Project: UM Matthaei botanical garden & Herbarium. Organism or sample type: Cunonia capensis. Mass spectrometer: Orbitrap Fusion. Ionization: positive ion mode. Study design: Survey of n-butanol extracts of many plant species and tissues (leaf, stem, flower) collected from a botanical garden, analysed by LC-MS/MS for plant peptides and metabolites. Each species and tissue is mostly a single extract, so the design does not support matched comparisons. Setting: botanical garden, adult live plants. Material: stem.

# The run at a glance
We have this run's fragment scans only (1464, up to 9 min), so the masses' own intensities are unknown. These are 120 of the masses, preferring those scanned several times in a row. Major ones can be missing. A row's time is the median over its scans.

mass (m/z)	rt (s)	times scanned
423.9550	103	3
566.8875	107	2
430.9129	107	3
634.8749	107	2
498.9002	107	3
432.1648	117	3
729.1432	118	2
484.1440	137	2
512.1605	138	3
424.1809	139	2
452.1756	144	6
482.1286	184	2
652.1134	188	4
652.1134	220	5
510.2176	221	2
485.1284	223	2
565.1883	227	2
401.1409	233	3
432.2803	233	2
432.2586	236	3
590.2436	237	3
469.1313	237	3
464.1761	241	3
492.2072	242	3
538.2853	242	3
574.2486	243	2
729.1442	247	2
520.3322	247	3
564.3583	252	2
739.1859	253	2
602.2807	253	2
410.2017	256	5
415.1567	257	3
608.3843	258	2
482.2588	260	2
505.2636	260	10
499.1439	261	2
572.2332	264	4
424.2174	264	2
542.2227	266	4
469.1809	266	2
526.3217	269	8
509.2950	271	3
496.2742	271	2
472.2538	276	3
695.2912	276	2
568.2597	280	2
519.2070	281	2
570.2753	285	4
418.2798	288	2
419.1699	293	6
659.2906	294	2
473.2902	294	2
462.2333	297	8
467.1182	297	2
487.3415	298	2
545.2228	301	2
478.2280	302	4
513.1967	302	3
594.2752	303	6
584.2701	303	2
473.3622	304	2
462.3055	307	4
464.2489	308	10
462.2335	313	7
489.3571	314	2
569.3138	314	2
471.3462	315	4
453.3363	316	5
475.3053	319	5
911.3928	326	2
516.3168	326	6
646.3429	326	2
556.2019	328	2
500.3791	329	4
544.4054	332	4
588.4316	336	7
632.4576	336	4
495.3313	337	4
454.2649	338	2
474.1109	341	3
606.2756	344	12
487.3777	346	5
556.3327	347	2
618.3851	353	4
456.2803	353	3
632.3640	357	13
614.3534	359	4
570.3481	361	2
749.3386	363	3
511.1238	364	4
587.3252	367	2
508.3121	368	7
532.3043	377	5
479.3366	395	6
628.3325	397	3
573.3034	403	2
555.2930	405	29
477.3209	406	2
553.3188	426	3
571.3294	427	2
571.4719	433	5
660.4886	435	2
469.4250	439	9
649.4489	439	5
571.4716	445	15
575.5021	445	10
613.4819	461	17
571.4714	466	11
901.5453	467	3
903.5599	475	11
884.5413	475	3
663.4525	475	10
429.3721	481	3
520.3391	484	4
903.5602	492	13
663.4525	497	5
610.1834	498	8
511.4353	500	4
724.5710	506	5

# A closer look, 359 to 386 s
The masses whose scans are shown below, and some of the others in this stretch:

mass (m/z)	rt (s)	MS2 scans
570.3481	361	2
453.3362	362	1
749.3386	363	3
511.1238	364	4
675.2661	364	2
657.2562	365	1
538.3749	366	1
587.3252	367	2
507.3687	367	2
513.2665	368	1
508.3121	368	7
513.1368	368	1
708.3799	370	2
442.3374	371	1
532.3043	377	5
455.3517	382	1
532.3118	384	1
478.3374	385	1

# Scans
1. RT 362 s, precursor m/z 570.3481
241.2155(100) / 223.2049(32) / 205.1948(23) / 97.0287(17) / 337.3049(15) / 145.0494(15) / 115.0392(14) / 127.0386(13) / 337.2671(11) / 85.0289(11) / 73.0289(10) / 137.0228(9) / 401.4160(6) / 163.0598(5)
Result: Ion formula probably C26H52NO12+.
Assigned peaks: 73.0289 C3H5O2+; 85.0289 C4H5O2+; 97.0287 C5H5O2+; 115.0392 C5H7O3+; 127.0386 C6H7O3+; 137.0228 C7H5O3+; 145.0494 C6H9O4+; 163.0598 C6H11O5+; 205.1948 C15H25+; 223.2049 C15H27O+; 241.2155 C15H29O2+

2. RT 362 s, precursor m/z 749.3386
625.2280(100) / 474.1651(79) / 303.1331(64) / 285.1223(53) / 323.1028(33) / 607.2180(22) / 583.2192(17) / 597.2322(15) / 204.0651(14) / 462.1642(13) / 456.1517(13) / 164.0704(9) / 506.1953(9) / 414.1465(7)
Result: Ranked ion formulas (unconfirmed): C40H53N4O6S2+, score 0.37.

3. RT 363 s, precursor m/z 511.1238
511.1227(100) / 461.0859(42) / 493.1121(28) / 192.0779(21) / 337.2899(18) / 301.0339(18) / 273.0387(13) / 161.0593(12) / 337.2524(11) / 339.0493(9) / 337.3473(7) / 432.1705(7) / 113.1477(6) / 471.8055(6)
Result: Ranked ion formulas (unconfirmed): C26H23O11+, score 0.80. If C26H23O11+: fragment formulas: 493.1121 C26H21O10+, 461.0859 C25H17O9+, 339.0493 C18H11O7+, 301.0339 C15H9O7+, 273.0387 C14H9O6+, 161.0593 C10H9O2+.

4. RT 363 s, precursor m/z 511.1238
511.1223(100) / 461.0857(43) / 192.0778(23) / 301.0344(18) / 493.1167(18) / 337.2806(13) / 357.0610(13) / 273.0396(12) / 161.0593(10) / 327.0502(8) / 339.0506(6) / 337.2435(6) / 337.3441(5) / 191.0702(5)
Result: Ion formula probably C26H23O11+.
Assigned peaks: 161.0593 C10H9O2+; 191.0702 C11H11O3+; 192.0778 C11H12O3+•; 273.0396 C14H9O6+; 301.0344 C15H9O7+; 327.0502 C17H11O7+; 339.0506 C18H11O7+; 357.0610 C18H13O8+; 461.0857 C25H17O9+; 511.1223 C26H23O11+ (precursor)

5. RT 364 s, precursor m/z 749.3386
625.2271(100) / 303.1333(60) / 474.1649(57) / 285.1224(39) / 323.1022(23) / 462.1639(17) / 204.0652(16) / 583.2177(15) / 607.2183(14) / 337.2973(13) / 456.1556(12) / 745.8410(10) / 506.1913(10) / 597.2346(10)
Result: Ranked ion formulas (unconfirmed): C40H53N4O6S2+, score 0.29.

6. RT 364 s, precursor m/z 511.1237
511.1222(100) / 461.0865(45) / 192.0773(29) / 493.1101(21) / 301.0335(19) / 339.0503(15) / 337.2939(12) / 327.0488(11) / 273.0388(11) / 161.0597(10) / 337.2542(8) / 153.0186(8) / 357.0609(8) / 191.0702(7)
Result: Ion formula probably C26H23O11+.
Assigned peaks: 153.0186 C7H5O4+; 161.0597 C10H9O2+; 191.0702 C11H11O3+; 192.0773 C11H12O3+•; 273.0388 C14H9O6+; 301.0335 C15H9O7+; 339.0503 C18H11O7+; 357.0609 C18H13O8+; 461.0865 C25H17O9+; 511.1222 C26H23O11+ (precursor)

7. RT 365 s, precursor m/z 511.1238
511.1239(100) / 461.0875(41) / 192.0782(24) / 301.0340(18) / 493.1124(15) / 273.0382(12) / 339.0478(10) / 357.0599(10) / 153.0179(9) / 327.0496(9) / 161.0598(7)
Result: Ion formula probably C26H23O11+.
Assigned peaks: 153.0179 C7H5O4+; 161.0598 C10H9O2+; 192.0782 C11H12O3+•; 301.0340 C15H9O7+; 327.0496 C17H11O7+; 357.0599 C18H13O8+; 461.0875 C25H17O9+; 493.1124 C26H21O10+ loss of H2O; 511.1239 C26H23O11+ (precursor)

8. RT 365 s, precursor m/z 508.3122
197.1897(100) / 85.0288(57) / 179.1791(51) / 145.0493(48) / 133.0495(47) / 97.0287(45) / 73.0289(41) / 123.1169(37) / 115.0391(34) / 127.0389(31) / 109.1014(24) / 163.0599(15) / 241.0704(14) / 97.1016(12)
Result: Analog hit: 1-Octen-3-yl primeveroside | C=CC(CCCCC)OC1OC(COC2OCC(O)C(O)C2O)C(O)C(O)C1O | [M+NH4]+ | delta +68.0626 | +C5H8. (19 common, 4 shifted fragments) Formula C24H42O10, [M+NH4]+. Treat the relationship as a lead only.
Assigned peaks: 73.0289 C3H5O2+; 85.0288 C4H5O2+; 97.0287 C5H5O2+; 109.1014 C8H13+; 115.0391 C5H7O3+; 123.1169 C9H15+; 127.0389 C6H7O3+; 133.0495 C5H9O4+; 145.0493 C6H9O4+; 163.0599 C6H11O5+; 179.1791 C13H23+; 241.0704 C11H13O6+

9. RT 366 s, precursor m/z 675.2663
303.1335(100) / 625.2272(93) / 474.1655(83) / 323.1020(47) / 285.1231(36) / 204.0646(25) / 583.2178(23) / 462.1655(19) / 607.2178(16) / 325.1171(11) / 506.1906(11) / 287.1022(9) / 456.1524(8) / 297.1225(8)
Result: C35H39N4O10+; most likely C35H38N4O10 as [M+H]+. No structure assigned.
Assigned peaks: 285.1231 C16H17N2O3+; 287.1022 C15H15N2O4+; 297.1225 C17H17N2O3+; 303.1335 C16H19N2O4+; 323.1020 C18H15N2O4+; 462.1655 C25H24N3O6+; 474.1655 C26H24N3O6+; 506.1906 C24H30N2O10+•; 583.2178 C32H31N4O7+ loss of C3H8O3; 607.2178 C34H31N4O7+
Structure candidates for C35H38N4O10 [M+H]+, most likely first: 18% CCc1c(Cc2[nH]c3c(c2C)C(=O)C(C(=O)OC)C3c2[nH]c(C=C3NC(=O)C(C(O)CO)=C3C)c(C)c2CCC(=O)O)[nH]c(C=O)c1C=O (in silico); 82% none of these

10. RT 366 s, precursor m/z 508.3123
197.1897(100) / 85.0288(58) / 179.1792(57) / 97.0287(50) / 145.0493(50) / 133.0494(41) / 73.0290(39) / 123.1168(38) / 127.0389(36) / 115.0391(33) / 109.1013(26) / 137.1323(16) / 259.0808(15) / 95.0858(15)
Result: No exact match. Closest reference: 1-Octen-3-yl primeveroside, C=CC(CCCCC)OC1OC(COC2OCC(O)C(O)C2O)C(O)C(O)C1O ([M+NH4]+ 440.2490), shifted by +68.0626 (+C5H8). (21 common, 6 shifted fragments) That gives C24H42O10 ([M+NH4]+). Treat the relationship as a lead only.
Assigned peaks: 73.0290 C3H5O2+; 85.0288 C4H5O2+; 97.0287 C5H5O2+; 109.1013 C8H13+; 115.0391 C5H7O3+; 123.1168 C9H15+; 127.0389 C6H7O3+; 133.0494 C5H9O4+; 137.1323 C10H17+; 145.0493 C6H9O4+; 179.1792 C13H23+; 259.0808 C11H15O7+

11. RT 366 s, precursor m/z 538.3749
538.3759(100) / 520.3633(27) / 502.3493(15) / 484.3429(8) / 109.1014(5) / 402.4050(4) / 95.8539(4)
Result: Neutral losses: 3 H2O to 484.3429. Low-mass fragments fit 109.1014 C8H13+.

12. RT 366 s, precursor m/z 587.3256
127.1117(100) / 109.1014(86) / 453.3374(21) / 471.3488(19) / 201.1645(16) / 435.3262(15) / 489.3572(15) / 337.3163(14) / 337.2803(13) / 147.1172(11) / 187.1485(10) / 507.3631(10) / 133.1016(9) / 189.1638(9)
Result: Low-mass fragments fit 147.1172 C11H15+, 133.1016 C10H13+, 127.1117 C8H15O+, 109.1014 C8H13+.

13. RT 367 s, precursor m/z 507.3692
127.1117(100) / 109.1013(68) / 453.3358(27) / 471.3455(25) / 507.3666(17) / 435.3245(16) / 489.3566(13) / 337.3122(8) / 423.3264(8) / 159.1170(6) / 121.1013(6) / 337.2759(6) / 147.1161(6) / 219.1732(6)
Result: Low-mass fragments fit 159.1170 C12H15+, 127.1117 C8H15O+, 121.1013 C9H13+, 109.1013 C8H13+.

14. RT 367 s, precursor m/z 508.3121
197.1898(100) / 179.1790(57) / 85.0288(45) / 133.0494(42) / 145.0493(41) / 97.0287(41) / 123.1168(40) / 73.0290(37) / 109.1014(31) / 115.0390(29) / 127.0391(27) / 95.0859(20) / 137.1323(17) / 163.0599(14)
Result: C24H46NO10+; most likely C24H42O10 as [M+NH4]+. No structure assigned.
Assigned peaks: 73.0290 C3H5O2+; 85.0288 C4H5O2+; 95.0859 C7H11+; 97.0287 C5H5O2+; 109.1014 C8H13+; 115.0390 C5H7O3+; 123.1168 C9H15+; 127.0391 C6H7O3+; 133.0494 C5H9O4+; 137.1323 C10H17+; 145.0493 C6H9O4+; 163.0599 C6H11O5+; 179.1790 C13H23+; 197.1898 C13H25O+
Structure candidates for C24H42O10 [M+NH4]+, most likely first: 37% CC1=C(CCC(C)OC2OC(COC3OCC(O)C(O)C3O)C(O)C(O)C2O)C(C)(C)CCC1; 63% none of these

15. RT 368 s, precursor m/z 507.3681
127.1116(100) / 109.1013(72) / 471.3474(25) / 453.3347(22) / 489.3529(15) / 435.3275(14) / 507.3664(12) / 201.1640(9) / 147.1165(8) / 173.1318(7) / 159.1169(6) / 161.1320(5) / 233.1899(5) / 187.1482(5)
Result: Ion formula probably C30H51O6+. Another ion of the same compound would help confirm this.
Assigned peaks: 109.1013 C8H13+; 127.1116 C8H15O+; 147.1165 C11H15+; 159.1169 C12H15+; 161.1320 C12H17+; 173.1318 C13H17+; 187.1482 C14H19+; 201.1640 C15H21+; 233.1899 C16H25O+; 471.3474 C30H47O4+ loss of 2 H2O; 507.3664 C30H51O6+ (precursor)

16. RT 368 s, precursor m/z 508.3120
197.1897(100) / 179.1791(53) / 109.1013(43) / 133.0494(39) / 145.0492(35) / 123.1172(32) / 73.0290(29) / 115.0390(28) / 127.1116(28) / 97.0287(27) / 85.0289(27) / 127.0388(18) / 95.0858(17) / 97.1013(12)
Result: C24H46NO10+; most likely C24H42O10 as [M+NH4]+. No structure assigned.
Assigned peaks: 73.0290 C3H5O2+; 85.0289 C4H5O2+; 95.0858 C7H11+; 97.0287 C5H5O2+; 97.1013 C7H13+; 109.1013 C8H13+; 115.0390 C5H7O3+; 123.1172 C9H15+; 127.0388 C6H7O3+; 127.1116 C8H15O+; 133.0494 C5H9O4+; 145.0492 C6H9O4+; 179.1791 C13H23+; 197.1897 C13H25O+
Structure candidates for C24H42O10 [M+NH4]+, most likely first: 37% CC1=C(CCC(C)OC2OC(COC3OCC(O)C(O)C3O)C(O)C(O)C2O)C(C)(C)CCC1; 63% none of these

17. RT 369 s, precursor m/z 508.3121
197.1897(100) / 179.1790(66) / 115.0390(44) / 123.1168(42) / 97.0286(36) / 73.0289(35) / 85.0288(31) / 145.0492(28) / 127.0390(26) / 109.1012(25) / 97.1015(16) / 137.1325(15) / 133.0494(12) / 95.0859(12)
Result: C24H46NO10+; most likely C24H42O10 as [M+NH4]+. No structure assigned.
Assigned peaks: 73.0289 C3H5O2+; 85.0288 C4H5O2+; 95.0859 C7H11+; 97.0286 C5H5O2+; 97.1015 C7H13+; 109.1012 C8H13+; 115.0390 C5H7O3+; 123.1168 C9H15+; 127.0390 C6H7O3+; 133.0494 C5H9O4+; 137.1325 C10H17+; 145.0492 C6H9O4+; 179.1790 C13H23+; 197.1897 C13H25O+
Structure candidates for C24H42O10 [M+NH4]+, most likely first: 37% CC1=C(CCC(C)OC2OC(COC3OCC(O)C(O)C3O)C(O)C(O)C2O)C(C)(C)CCC1; 63% none of these

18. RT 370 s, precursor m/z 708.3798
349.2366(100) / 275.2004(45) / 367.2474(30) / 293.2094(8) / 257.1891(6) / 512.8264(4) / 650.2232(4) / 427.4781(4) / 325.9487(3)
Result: C33H58NO15+; most likely C33H54O15 as [M+NH4]+. No structure assigned.
Assigned peaks: 257.1891 C18H25O+; 275.2004 C18H27O2+; 349.2366 C21H33O4+; 367.2474 C21H35O5+
Structure candidates for C33H54O15 [M+NH4]+, most likely first: 11% CCC=CCC1C(=O)C=CC1CCCCCCCC(=O)OC(CO)COC1OC(COC2OC(CO)C(O)C(O)C2O)C(O)C(O)C1O; 4% CCC=CCC1C(=O)C=CC1CCCCCCCC(=O)OCC(O)COC1OC(COC2OC(CO)C(O)C(O)C2O)C(O)C(O)C1O (in silico); 85% none of these

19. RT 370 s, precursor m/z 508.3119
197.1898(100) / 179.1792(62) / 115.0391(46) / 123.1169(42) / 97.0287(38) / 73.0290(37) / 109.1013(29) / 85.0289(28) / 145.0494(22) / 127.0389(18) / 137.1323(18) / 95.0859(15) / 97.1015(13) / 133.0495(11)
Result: Level 3: related to the [M+NH4]+ ion of Linalyl beta-vicianoside, C=CC(C)(CCC=C(C)C)OC1OC(COC2OCC(O)C(O)C2O)C(O)C(O)C1O, with +C3H6 (+42.0470 Da). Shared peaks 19, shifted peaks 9. That gives C24H42O10 ([M+NH4]+). The formula is firmer than the structure.
Assigned peaks: 73.0290 C3H5O2+; 85.0289 C4H5O2+; 95.0859 C7H11+; 97.0287 C5H5O2+; 97.1015 C7H13+; 109.1013 C8H13+; 115.0391 C5H7O3+; 123.1169 C9H15+; 127.0389 C6H7O3+; 133.0495 C5H9O4+; 137.1323 C10H17+; 145.0494 C6H9O4+; 179.1792 C13H23+

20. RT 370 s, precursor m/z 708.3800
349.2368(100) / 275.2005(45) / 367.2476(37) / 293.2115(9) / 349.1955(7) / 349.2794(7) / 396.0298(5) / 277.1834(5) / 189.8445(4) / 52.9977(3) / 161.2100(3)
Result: C33H58NO15+; most likely C33H54O15 as [M+NH4]+. No structure assigned.
Assigned peaks: 275.2005 C18H27O2+; 293.2115 C18H29O3+; 349.1955 C27H25+; 349.2368 C21H33O4+; 367.2476 C21H35O5+
Structure candidates for C33H54O15 [M+NH4]+, most likely first: 11% CCC=CCC1C(=O)C=CC1CCCCCCCC(=O)OC(CO)COC1OC(COC2OC(CO)C(O)C(O)C2O)C(O)C(O)C1O; 4% CCC=CCC1C(=O)C=CC1CCCCCCCC(=O)OCC(O)COC1OC(COC2OC(CO)C(O)C(O)C2O)C(O)C(O)C1O (in silico); 85% none of these

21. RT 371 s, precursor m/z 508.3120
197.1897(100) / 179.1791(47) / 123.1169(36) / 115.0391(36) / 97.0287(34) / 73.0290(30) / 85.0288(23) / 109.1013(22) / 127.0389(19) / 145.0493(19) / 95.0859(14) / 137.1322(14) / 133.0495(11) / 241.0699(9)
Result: C24H46NO10+; most likely C24H42O10 as [M+NH4]+. No structure assigned.
Assigned peaks: 73.0290 C3H5O2+; 85.0288 C4H5O2+; 95.0859 C7H11+; 97.0287 C5H5O2+; 109.1013 C8H13+; 115.0391 C5H7O3+; 123.1169 C9H15+; 127.0389 C6H7O3+; 133.0495 C5H9O4+; 137.1322 C10H17+; 145.0493 C6H9O4+; 179.1791 C13H23+; 197.1897 C13H25O+; 241.0699 C11H13O6+
Structure candidates for C24H42O10 [M+NH4]+, most likely first: 37% CC1=C(CCC(C)OC2OC(COC3OCC(O)C(O)C3O)C(O)C(O)C2O)C(C)(C)CCC1; 63% none of these

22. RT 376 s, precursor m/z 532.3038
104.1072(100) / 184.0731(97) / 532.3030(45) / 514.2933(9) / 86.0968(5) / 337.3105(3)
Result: Probably PC 18:3, C26H46NO8P, as [M+H]+.
Assigned peaks: 86.0968 C5H12N+; 104.1072 C5H14NO+; 184.0731 C5H15NO4P+; 514.2933 C26H45NO7P+ loss of H2O; 532.3030 C26H47NO8P+ (precursor)

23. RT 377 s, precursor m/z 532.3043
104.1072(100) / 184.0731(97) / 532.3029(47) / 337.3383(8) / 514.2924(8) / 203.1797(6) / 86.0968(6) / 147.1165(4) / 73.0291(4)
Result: Probably PC 18:3, C26H46NO8P, as [M+H]+.
Assigned peaks: 86.0968 C5H12N+; 104.1072 C5H14NO+; 147.1165 C11H15+; 184.0731 C5H15NO4P+; 203.1797 C15H23+; 514.2924 C26H45NO7P+ loss of H2O; 532.3029 C26H47NO8P+ (precursor)

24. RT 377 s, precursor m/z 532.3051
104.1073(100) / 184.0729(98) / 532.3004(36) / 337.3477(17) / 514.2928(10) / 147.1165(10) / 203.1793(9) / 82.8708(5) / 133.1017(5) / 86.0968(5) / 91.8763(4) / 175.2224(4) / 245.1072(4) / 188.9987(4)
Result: Probably PC 18:3, C26H46NO8P, as [M+H]+.
Assigned peaks: 86.0968 C5H12N+; 104.1073 C5H14NO+; 133.1017 C10H13+; 147.1165 C11H15+; 184.0729 C5H15NO4P+; 203.1793 C15H23+; 514.2928 C26H45NO7P+ loss of H2O; 532.3004 C26H47NO8P+ (precursor)

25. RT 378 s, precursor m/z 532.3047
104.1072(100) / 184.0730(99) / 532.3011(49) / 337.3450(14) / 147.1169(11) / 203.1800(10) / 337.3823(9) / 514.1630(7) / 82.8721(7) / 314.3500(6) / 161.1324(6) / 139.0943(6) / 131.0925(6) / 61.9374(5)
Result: A weak lead: PC 18:3, C26H46NO8P, [M+H]+. This scan alone may not settle the call.
Assigned peaks: 104.1072 C5H14NO+; 147.1169 C11H15+; 161.1324 C12H17+; 184.0730 C5H15NO4P+; 203.1800 C15H23+; 532.3011 C26H47NO8P+ (precursor)

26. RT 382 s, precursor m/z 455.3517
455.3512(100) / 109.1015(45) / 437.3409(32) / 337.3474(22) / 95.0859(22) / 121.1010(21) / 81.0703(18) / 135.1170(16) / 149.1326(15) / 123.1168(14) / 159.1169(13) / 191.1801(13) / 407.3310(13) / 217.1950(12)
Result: The ion is C30H47O3+.
Assigned peaks: 81.0703 C6H9+; 95.0859 C7H11+; 109.1015 C8H13+; 121.1010 C9H13+; 123.1168 C9H15+; 135.1170 C10H15+; 149.1326 C11H17+; 159.1169 C12H15+; 191.1801 C14H23+; 217.1950 C16H25+; 407.3310 C29H43O+ loss of CH4O2; 437.3409 C30H45O2+ loss of H2O; 455.3512 C30H47O3+ (precursor)

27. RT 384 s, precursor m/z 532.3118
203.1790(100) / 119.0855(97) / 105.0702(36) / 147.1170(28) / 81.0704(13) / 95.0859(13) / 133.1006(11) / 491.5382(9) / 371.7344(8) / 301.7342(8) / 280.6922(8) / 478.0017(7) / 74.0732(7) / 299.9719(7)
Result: C26H46NO10+; most likely C26H42O10 as [M+NH4]+. No structure assigned. Likely class: Prenol lipids. This scan alone may not settle the call.
Assigned peaks: 81.0704 C6H9+; 95.0859 C7H11+; 105.0702 C8H9+; 119.0855 C9H11+; 133.1006 C10H13+; 147.1170 C11H15+; 203.1790 C15H23+
Structure candidates for C26H42O10 [M+NH4]+, most likely first: 10% CC1=CC=CC2(C)CCC(C(C)(C)OC3OC(COC4OCC(O)(CO)C4O)C(O)C(O)C3O)CC12 (in silico); 90% none of these

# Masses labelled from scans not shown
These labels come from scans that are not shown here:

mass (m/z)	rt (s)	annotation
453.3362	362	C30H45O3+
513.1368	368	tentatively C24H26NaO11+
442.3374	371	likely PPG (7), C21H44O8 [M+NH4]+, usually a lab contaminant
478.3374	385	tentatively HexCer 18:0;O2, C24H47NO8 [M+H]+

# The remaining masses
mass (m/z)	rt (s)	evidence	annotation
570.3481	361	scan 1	tentatively C26H52NO12+
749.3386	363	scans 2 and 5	not assigned
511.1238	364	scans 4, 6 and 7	tentatively C26H23O11+
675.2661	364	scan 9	probably C35H38N4O10 [M+H]+
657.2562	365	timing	probably [M+H-H2O]+ of the molecule that gives 675.2661 (C35H38N4O10)
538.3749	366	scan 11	not assigned
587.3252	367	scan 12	not assigned
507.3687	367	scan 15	tentatively C30H51O6+
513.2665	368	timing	probably [M+Na]+ of the molecule that gives 508.3121 (C24H42O10)
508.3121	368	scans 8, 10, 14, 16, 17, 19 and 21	probably C24H42O10 [M+NH4]+
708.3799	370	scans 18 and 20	probably C33H54O15 [M+NH4]+
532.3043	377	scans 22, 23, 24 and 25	likely PC 18:3, C26H46NO8P [M+H]+
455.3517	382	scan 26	C30H47O3+
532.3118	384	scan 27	probably C26H42O10 [M+NH4]+

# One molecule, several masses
- At 364 s, 2 masses probably come from one molecule, C35H38N4O10: 675.2661 [M+H]+ and 657.2562 [M+H-H2O]+.
- At 368 s, 2 masses probably come from one molecule, C24H42O10: 508.3121 [M+NH4]+ and 513.2665 [M+Na]+.